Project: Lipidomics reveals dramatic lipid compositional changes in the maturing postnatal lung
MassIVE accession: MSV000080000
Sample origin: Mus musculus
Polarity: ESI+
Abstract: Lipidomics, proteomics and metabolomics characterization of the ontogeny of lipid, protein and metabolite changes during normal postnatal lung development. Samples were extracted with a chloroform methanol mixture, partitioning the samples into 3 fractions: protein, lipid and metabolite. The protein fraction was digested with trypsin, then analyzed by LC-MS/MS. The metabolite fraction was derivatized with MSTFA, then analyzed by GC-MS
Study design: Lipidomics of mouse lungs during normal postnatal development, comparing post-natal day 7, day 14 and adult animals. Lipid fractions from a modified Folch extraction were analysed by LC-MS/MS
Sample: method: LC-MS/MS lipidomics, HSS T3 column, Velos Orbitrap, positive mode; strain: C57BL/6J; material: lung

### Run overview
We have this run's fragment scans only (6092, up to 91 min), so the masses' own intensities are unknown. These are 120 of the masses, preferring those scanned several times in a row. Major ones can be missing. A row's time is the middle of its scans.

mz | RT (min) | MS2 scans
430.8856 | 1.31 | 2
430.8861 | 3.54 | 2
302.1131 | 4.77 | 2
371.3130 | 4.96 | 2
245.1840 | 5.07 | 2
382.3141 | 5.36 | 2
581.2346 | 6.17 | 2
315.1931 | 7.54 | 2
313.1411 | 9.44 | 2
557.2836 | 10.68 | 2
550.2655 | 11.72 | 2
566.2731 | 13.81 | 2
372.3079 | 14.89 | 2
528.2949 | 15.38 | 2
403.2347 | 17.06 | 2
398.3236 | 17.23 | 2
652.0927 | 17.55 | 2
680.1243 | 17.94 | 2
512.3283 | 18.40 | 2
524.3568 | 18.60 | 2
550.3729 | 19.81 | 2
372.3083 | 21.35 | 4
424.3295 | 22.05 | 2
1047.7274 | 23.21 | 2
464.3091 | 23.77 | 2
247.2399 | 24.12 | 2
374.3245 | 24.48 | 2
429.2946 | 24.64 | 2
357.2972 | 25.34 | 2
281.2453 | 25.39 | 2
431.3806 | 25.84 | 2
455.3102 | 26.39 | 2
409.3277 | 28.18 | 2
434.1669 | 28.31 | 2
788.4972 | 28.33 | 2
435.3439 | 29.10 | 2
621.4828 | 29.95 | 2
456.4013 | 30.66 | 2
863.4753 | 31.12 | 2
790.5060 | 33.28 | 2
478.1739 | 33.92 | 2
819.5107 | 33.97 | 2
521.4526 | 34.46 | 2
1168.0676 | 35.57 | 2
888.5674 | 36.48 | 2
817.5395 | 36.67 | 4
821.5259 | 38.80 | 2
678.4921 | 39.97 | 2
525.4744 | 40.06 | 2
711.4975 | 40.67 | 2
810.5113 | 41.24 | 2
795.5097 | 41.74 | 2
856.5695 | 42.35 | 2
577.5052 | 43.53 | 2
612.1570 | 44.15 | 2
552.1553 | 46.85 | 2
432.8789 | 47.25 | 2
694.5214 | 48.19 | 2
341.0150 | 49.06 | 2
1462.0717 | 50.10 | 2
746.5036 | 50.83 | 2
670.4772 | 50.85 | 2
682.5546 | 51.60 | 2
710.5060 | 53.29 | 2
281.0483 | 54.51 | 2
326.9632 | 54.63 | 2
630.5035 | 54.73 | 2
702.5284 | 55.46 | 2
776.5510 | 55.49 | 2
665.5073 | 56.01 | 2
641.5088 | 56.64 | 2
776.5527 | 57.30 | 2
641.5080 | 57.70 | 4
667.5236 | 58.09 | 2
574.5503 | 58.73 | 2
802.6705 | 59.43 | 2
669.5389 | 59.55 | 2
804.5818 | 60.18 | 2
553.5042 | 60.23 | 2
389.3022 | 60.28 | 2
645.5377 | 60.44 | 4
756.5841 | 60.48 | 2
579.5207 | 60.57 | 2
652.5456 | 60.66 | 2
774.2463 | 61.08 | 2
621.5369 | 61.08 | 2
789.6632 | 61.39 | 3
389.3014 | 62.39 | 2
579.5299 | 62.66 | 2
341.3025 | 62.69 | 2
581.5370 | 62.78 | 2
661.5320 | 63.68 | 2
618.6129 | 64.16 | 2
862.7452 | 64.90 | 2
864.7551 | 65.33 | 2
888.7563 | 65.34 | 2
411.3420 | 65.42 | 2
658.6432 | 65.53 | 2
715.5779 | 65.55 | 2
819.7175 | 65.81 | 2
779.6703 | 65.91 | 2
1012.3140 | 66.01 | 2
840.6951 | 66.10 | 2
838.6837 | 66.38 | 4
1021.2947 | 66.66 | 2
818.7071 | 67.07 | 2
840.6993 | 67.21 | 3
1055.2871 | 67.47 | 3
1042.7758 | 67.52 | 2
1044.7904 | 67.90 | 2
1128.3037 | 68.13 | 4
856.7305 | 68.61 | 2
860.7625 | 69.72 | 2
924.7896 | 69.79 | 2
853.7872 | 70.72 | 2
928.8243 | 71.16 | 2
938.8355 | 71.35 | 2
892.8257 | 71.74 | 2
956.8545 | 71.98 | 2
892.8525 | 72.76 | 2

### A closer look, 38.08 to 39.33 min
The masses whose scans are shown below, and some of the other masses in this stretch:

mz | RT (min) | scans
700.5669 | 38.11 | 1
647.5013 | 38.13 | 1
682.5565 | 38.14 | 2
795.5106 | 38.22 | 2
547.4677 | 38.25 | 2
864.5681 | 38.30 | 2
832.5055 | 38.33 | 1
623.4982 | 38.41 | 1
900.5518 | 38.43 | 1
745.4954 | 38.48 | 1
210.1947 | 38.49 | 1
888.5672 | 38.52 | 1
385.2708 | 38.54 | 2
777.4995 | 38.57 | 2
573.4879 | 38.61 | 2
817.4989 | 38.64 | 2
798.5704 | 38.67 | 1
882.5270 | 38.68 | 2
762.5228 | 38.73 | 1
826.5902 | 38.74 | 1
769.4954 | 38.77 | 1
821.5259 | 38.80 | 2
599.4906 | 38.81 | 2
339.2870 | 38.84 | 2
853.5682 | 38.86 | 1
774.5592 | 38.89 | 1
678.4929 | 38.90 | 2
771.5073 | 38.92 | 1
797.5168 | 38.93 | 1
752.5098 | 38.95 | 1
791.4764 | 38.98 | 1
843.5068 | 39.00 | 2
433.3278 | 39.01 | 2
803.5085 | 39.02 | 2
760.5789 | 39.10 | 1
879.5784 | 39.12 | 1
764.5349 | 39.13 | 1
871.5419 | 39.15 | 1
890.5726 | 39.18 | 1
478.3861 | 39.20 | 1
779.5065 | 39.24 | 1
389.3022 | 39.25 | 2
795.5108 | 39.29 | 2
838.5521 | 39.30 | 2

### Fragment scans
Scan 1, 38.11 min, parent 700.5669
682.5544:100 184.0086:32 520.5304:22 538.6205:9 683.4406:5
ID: Tentative composition C40H78NO8+.

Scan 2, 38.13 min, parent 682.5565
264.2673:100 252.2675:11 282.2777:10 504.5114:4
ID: Ion formula C40H76NO7+; adduct and structure open. Estimated probability 1.00. Likely class: Sphingolipids.
Peak formulas, by exact mass: 504.5114: C34H66NO+ | 282.2777: C18H36NO+ | 264.2673: C18H34N+ | 252.2675: C17H34N+

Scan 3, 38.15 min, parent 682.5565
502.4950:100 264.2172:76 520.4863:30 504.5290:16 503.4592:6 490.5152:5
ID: Likely the lipid HexCer 34:1;O2 (C40H77NO8, [M+H-H2O]+). A better scan would help confirm this. Estimated probability 0.75.
Peak formulas, by exact mass: 520.4863: C37H62N+ | 503.4592: C37H59+ | 502.4950: C34H64NO+

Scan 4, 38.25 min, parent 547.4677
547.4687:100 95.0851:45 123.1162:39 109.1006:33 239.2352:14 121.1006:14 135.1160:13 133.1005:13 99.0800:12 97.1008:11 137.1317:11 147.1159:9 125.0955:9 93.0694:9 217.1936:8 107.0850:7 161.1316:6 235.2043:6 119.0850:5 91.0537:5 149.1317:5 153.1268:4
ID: Ion formula C35H63O4+; adduct and structure open. Estimated probability 0.93. Likely class: Glycerolipids.
Peak formulas, by exact mass: 547.4687: C35H63O4+ precursor | 239.2352: C16H31O+ | 235.2043: C16H27O+ | 217.1936: C16H25+ | 161.1316: C12H17+ | 153.1268: C10H17O+ | 149.1317: C11H17+ | 147.1159: C11H15+ | 137.1317: C10H17+ | 135.1160: C10H15+ | 133.1005: C10H13+ | 125.0955: C8H13O+ | 123.1162: C9H15+ | 121.1006: C9H13+ | 119.0850: C9H11+ | 109.1006: C8H13+ | 107.0850: C8H11+ | 99.0800: C6H11O+ | 97.1008: C7H13+ | 95.0851: C7H11+ | 93.0694: C7H9+ | 91.0537: C7H7+

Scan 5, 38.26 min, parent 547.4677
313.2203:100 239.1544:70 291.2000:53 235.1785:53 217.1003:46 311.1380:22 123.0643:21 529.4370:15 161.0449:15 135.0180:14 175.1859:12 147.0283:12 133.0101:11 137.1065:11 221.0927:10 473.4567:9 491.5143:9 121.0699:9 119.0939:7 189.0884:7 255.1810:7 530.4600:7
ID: Ion formula C35H63O4+; adduct and structure open. A better scan would help confirm this. Some main peaks are unassigned, so the spectrum may be mixed.

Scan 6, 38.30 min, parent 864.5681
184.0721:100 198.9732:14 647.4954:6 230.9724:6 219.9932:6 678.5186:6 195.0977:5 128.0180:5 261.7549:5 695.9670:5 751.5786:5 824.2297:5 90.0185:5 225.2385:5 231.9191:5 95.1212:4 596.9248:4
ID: Likely formula C48H82NO10P ([M+H]+, ion C48H83NO10P+). Estimated probability 0.73. Likely class: Glycerophospholipids.
Peak formulas, by exact mass: 647.4954: C36H72O7P+ | 184.0721: C5H15NO4P+ | 128.0180: CH6NO6+ | 90.0185: C2H4NO3+

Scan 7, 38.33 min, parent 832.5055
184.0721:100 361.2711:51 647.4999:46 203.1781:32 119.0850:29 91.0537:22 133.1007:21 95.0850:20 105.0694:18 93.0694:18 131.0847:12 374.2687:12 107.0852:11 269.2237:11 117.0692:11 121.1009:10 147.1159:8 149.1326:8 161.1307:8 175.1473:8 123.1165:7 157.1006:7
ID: Fragments are those of a phosphatidylserine. Mass fits PS 40:8, C46H74NO10P, as [M+H]+.
Peak formulas, by exact mass: 361.2711: C23H37O3+ | 269.2237: C20H29+ | 203.1781: C15H23+ | 175.1473: C13H19+ | 161.1307: C12H17+ | 157.1006: C12H13+ | 149.1326: C11H17+ | 147.1159: C11H15+ | 133.1007: C10H13+ | 131.0847: C10H11+ | 123.1165: C9H15+ | 121.1009: C9H13+ | 119.0850: C9H11+ | 117.0692: C9H9+ | 107.0852: C8H11+ | 105.0694: C8H9+ | 95.0850: C7H11+ | 93.0694: C7H9+ | 91.0537: C7H7+

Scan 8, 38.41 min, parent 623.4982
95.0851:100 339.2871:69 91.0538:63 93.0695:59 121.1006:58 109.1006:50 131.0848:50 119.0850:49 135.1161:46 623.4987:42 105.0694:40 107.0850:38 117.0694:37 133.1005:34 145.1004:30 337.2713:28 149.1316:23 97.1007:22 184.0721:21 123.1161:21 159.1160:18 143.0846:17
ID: Likely formula C41H68O5 ([M+H-H2O]+, ion C41H67O4+). Estimated probability 0.95. Likely class: Glycerolipids.
Peak formulas, by exact mass: 623.4987: C41H67O4+ precursor | 339.2871: C21H39O3+ | 337.2713: C21H37O3+ | 159.1160: C12H15+ | 149.1316: C11H17+ | 145.1004: C11H13+ | 143.0846: C11H11+ | 135.1161: C10H15+ | 133.1005: C10H13+ | 131.0848: C10H11+ | 123.1161: C9H15+ | 121.1006: C9H13+ | 119.0850: C9H11+ | 117.0694: C9H9+ | 109.1006: C8H13+ | 107.0850: C8H11+ | 105.0694: C8H9+ | 97.1007: C7H13+ | 95.0851: C7H11+ | 93.0695: C7H9+ | 91.0538: C7H7+

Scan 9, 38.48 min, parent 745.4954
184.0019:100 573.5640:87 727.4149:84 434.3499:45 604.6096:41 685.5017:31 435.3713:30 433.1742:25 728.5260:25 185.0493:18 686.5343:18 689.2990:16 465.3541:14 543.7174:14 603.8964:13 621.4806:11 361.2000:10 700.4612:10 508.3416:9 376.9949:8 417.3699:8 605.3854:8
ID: Tentative composition C40H74O10P+. Another ion of the same compound would help confirm this.

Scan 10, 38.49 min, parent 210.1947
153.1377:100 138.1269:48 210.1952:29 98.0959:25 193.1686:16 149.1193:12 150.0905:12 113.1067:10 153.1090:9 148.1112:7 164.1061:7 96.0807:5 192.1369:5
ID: Likely formula C12H23N3 ([M+H]+, ion C12H24N3+). Estimated probability 0.85.
Peak formulas, by exact mass: 210.1952: C12H24N3+ precursor | 193.1686: C12H21N2+ (NH3 lost) | 153.1377: C9H17N2+ (C3H7N lost) | 149.1193: C10H15N+• | 138.1269: C9H16N+ (C3H8N2 lost) | 113.1067: C6H13N2+ (C6H11N lost) | 98.0959: C6H12N+ | 96.0807: C6H10N+

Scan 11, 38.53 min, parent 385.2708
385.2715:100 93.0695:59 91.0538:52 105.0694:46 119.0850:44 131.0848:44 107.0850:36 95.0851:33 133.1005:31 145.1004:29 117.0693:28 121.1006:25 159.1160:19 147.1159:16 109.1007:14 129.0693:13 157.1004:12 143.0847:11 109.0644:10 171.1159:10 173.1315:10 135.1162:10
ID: Ion formula C25H37O3+; adduct and structure open. Estimated probability 1.00.
Peak formulas, by exact mass: 385.2715: C25H37O3+ precursor | 173.1315: C13H17+ | 171.1159: C13H15+ | 159.1160: C12H15+ | 157.1004: C12H13+ | 147.1159: C11H15+ | 145.1004: C11H13+ | 143.0847: C11H11+ | 135.1162: C10H15+ | 133.1005: C10H13+ | 131.0848: C10H11+ | 129.0693: C10H9+ | 121.1006: C9H13+ | 119.0850: C9H11+ | 117.0693: C9H9+ | 109.1007: C8H13+ | 109.0644: C7H9O+ | 107.0850: C8H11+ | 105.0694: C8H9+ | 95.0851: C7H11+ | 93.0695: C7H9+ | 91.0538: C7H7+

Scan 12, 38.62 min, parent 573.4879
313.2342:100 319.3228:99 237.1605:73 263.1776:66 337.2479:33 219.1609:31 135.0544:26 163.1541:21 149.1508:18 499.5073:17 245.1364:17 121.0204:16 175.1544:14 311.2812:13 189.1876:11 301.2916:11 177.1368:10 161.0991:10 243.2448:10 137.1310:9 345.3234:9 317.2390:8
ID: By mass alone: 163.1541 C6H19N4O+, 137.1310 C10H17+. No formula scored well. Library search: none.

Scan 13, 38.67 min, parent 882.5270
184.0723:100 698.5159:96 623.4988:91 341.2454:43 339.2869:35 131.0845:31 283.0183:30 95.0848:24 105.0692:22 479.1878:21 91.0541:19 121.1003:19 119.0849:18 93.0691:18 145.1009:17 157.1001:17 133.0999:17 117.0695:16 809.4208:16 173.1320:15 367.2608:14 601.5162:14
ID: By mass alone: 173.1320 C13H17+, 157.1001 C12H13+, 145.1009 C11H13+, 133.0999 C10H13+, 131.0845 C10H11+, 121.1003 C9H13+, 119.0849 C9H11+, 117.0695 C9H9+, 105.0692 C8H9+, 95.0848 C7H11+, 93.0691 C7H9+, 91.0541 C7H7+. Often a marker: 91.0541 (benzyl or tropylium); isomers are possible. No formula scored well. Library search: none.

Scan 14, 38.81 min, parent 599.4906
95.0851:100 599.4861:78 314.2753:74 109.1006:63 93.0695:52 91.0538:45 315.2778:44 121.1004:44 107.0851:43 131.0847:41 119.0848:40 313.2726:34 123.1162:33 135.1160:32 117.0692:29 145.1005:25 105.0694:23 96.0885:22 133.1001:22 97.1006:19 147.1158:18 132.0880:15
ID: By mass alone: 147.1158 C11H15+, 145.1005 C11H13+, 135.1160 C10H15+, 133.1001 C10H13+, 131.0847 C10H11+, 123.1162 C9H15+, 121.1004 C9H13+, 119.0848 C9H11+, 117.0692 C9H9+, 109.1006 C8H13+, 107.0851 C8H11+, 105.0694 C8H9+, 97.1006 C7H13+, 95.0851 C7H11+, 93.0695 C7H9+, 91.0538 C7H7+. Often a marker: 91.0538 (benzyl or tropylium); isomers are possible. No formula scored well. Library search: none.

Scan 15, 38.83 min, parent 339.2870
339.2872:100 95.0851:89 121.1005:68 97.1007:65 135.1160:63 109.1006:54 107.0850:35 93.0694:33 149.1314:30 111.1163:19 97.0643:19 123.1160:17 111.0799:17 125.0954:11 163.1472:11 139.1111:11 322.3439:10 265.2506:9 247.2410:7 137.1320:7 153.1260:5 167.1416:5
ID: Ion formula C21H39O3+; adduct and structure open. Estimated probability 1.00.
Peak formulas, by exact mass: 339.2872: C21H39O3+ precursor | 265.2506: C18H33O+ (C3H6O2 lost) | 247.2410: C18H31+ (C3H8O3 lost) | 167.1416: C11H19O+ | 163.1472: C12H19+ | 153.1260: C10H17O+ | 149.1314: C11H17+ | 139.1111: C9H15O+ | 137.1320: C10H17+ | 135.1160: C10H15+ | 125.0954: C8H13O+ | 123.1160: C9H15+ | 121.1005: C9H13+ | 111.1163: C8H15+ | 111.0799: C7H11O+ | 109.1006: C8H13+ | 107.0850: C8H11+ | 97.1007: C7H13+ | 97.0643: C6H9O+ | 95.0851: C7H11+ | 93.0694: C7H9+

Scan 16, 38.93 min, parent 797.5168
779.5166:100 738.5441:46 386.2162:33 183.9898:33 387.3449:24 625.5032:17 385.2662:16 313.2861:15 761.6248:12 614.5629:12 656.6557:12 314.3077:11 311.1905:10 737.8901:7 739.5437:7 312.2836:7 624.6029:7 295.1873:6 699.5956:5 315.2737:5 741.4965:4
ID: Tentative composition C44H76O10P+. The selected precursor is its M+2 isotope peak.

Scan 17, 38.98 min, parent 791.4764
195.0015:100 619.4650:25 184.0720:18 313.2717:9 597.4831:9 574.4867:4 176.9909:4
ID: Likely formula C42H73O10P ([M+Na]+, ion C42H73NaO10P+). Estimated probability 0.98. Likely class: Glycerophospholipids.
Peak formulas, by exact mass: 313.2717: C19H37O3+ | 195.0015: C3H9NaO6P+ | 176.9909: C3H7NaO5P+

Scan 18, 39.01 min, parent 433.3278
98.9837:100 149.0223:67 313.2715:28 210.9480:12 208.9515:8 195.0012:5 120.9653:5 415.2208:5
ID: Tentative composition C27H45O4+.

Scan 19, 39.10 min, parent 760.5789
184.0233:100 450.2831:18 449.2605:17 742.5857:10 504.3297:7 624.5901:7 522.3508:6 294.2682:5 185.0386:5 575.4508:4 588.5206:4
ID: Likely the lipid PC 34:1 (C42H82NO8P, [M+H]+). A better scan would help confirm this. Estimated probability 0.73.
Peak formulas, by exact mass: 624.5901: C39H78NO4+ | 522.3508: C26H53NO7P+ | 184.0233: C7H6NO5+

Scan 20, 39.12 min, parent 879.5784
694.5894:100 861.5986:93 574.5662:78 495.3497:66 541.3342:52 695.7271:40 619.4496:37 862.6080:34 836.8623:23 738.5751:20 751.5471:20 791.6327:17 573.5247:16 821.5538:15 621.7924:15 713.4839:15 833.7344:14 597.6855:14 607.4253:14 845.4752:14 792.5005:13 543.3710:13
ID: A weak lead: PS 42:7, C48H80NO10P, [M+NH4]+.

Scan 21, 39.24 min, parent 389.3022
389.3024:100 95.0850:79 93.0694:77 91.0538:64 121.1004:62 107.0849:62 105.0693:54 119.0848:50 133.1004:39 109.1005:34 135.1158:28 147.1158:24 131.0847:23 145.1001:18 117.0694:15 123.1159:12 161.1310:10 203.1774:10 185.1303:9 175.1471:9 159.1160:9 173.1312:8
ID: Ion formula C25H41O3+; adduct and structure open. Estimated probability 1.00.
Peak formulas, by exact mass: 389.3024: C25H41O3+ precursor | 203.1774: C15H23+ | 175.1471: C13H19+ | 173.1312: C13H17+ | 161.1310: C12H17+ | 159.1160: C12H15+ | 147.1158: C11H15+ | 145.1001: C11H13+ | 135.1158: C10H15+ | 133.1004: C10H13+ | 131.0847: C10H11+ | 123.1159: C9H15+ | 121.1004: C9H13+ | 119.0848: C9H11+ | 117.0694: C9H9+ | 109.1005: C8H13+ | 107.0849: C8H11+ | 105.0693: C8H9+ | 95.0850: C7H11+ | 93.0694: C7H9+ | 91.0538: C7H7+

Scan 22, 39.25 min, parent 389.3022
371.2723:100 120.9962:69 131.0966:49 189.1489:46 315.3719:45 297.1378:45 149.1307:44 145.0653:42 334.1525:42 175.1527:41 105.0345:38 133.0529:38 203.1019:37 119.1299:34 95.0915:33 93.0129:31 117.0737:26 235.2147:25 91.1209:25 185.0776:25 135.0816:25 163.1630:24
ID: Ion formula C25H41O3+; adduct and structure open. A better scan would help confirm this. Some main peaks are unassigned, so the spectrum may be mixed.

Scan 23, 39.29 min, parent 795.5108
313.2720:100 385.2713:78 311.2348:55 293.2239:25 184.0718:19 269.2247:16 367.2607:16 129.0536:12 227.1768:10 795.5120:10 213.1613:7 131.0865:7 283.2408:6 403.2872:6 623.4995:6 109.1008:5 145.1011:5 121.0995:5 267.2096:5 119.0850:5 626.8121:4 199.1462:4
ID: Likely formula C44H75O10P ([M+H]+, ion C44H76O10P+). Estimated probability 0.96. Likely class: Glycerophospholipids.
Peak formulas, by exact mass: 795.5120: C44H76O10P+ precursor | 385.2713: C25H37O3+ | 367.2607: C25H35O2+ | 313.2720: C19H37O3+ | 311.2348: C22H31O+ | 293.2239: C22H29+ | 283.2408: C21H31+ | 269.2247: C20H29+ | 267.2096: C20H27+ | 199.1462: C15H19+ | 145.1011: C11H13+ | 129.0536: C6H9O3+ | 119.0850: C9H11+ | 109.1008: C8H13+

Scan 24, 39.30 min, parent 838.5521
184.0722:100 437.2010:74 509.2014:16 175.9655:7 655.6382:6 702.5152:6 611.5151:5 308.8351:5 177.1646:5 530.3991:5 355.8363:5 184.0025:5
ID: Likely formula C46H81NO10P ([M]+, ion C46H81NO10P+). Estimated probability 0.72. Likely class: Glycerophospholipids.
Peak formulas, by exact mass: 184.0722: C5H15NO4P+

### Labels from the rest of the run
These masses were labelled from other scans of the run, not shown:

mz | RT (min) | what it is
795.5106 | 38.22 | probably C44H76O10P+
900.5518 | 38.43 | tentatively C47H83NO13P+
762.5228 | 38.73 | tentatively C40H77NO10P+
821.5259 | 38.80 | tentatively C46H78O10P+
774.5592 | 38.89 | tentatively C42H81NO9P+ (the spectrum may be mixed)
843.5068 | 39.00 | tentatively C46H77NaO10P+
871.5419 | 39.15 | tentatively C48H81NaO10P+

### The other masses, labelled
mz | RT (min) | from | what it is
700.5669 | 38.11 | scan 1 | tentatively C40H78NO8+
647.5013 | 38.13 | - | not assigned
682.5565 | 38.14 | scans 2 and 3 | likely HexCer 34:1;O2, C40H77NO8 [M+H-H2O]+
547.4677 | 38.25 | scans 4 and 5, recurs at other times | C35H63O4+ (perhaps background, or a peak's tail)
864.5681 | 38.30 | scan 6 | probably C48H82NO10P [M+H]+
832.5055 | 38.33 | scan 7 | PS 40:8, C46H74NO10P [M+H]+
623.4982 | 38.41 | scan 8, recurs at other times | probably C41H68O5 [M+H-H2O]+ (perhaps background, or a peak's tail)
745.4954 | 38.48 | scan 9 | tentatively C40H74O10P+
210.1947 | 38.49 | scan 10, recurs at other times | probably C12H23N3 [M+H]+ (perhaps background, or a peak's tail)
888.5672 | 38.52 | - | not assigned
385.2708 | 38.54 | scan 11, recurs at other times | C25H37O3+ (perhaps background, or a peak's tail)
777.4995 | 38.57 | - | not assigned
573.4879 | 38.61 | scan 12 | not assigned
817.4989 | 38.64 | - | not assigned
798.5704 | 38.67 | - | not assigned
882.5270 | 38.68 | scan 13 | not assigned
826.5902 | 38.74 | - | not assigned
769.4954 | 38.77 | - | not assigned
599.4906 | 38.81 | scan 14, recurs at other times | not assigned (perhaps background, or a peak's tail)
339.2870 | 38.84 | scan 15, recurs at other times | C21H39O3+ (perhaps background, or a peak's tail)
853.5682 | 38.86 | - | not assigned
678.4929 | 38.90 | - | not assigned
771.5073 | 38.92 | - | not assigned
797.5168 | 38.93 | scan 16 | perhaps an isotope peak of C44H76O10P+
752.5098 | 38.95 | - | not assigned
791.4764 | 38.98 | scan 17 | probably C42H73O10P [M+Na]+
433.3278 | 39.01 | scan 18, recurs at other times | tentatively C27H45O4+ (perhaps background, or a peak's tail)
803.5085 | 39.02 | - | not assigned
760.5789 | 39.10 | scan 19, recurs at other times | likely PC 34:1, C42H82NO8P [M+H]+ (perhaps background, or a peak's tail)
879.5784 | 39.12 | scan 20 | tentatively PS 42:7, C48H80NO10P [M+NH4]+
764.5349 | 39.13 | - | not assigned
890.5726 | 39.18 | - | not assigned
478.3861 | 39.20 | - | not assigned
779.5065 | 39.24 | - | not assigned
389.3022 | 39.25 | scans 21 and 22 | C25H41O3+
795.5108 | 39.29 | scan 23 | probably C44H75O10P [M+H]+
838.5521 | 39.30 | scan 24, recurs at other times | probably C46H81NO10P [M]+ (perhaps background, or a peak's tail)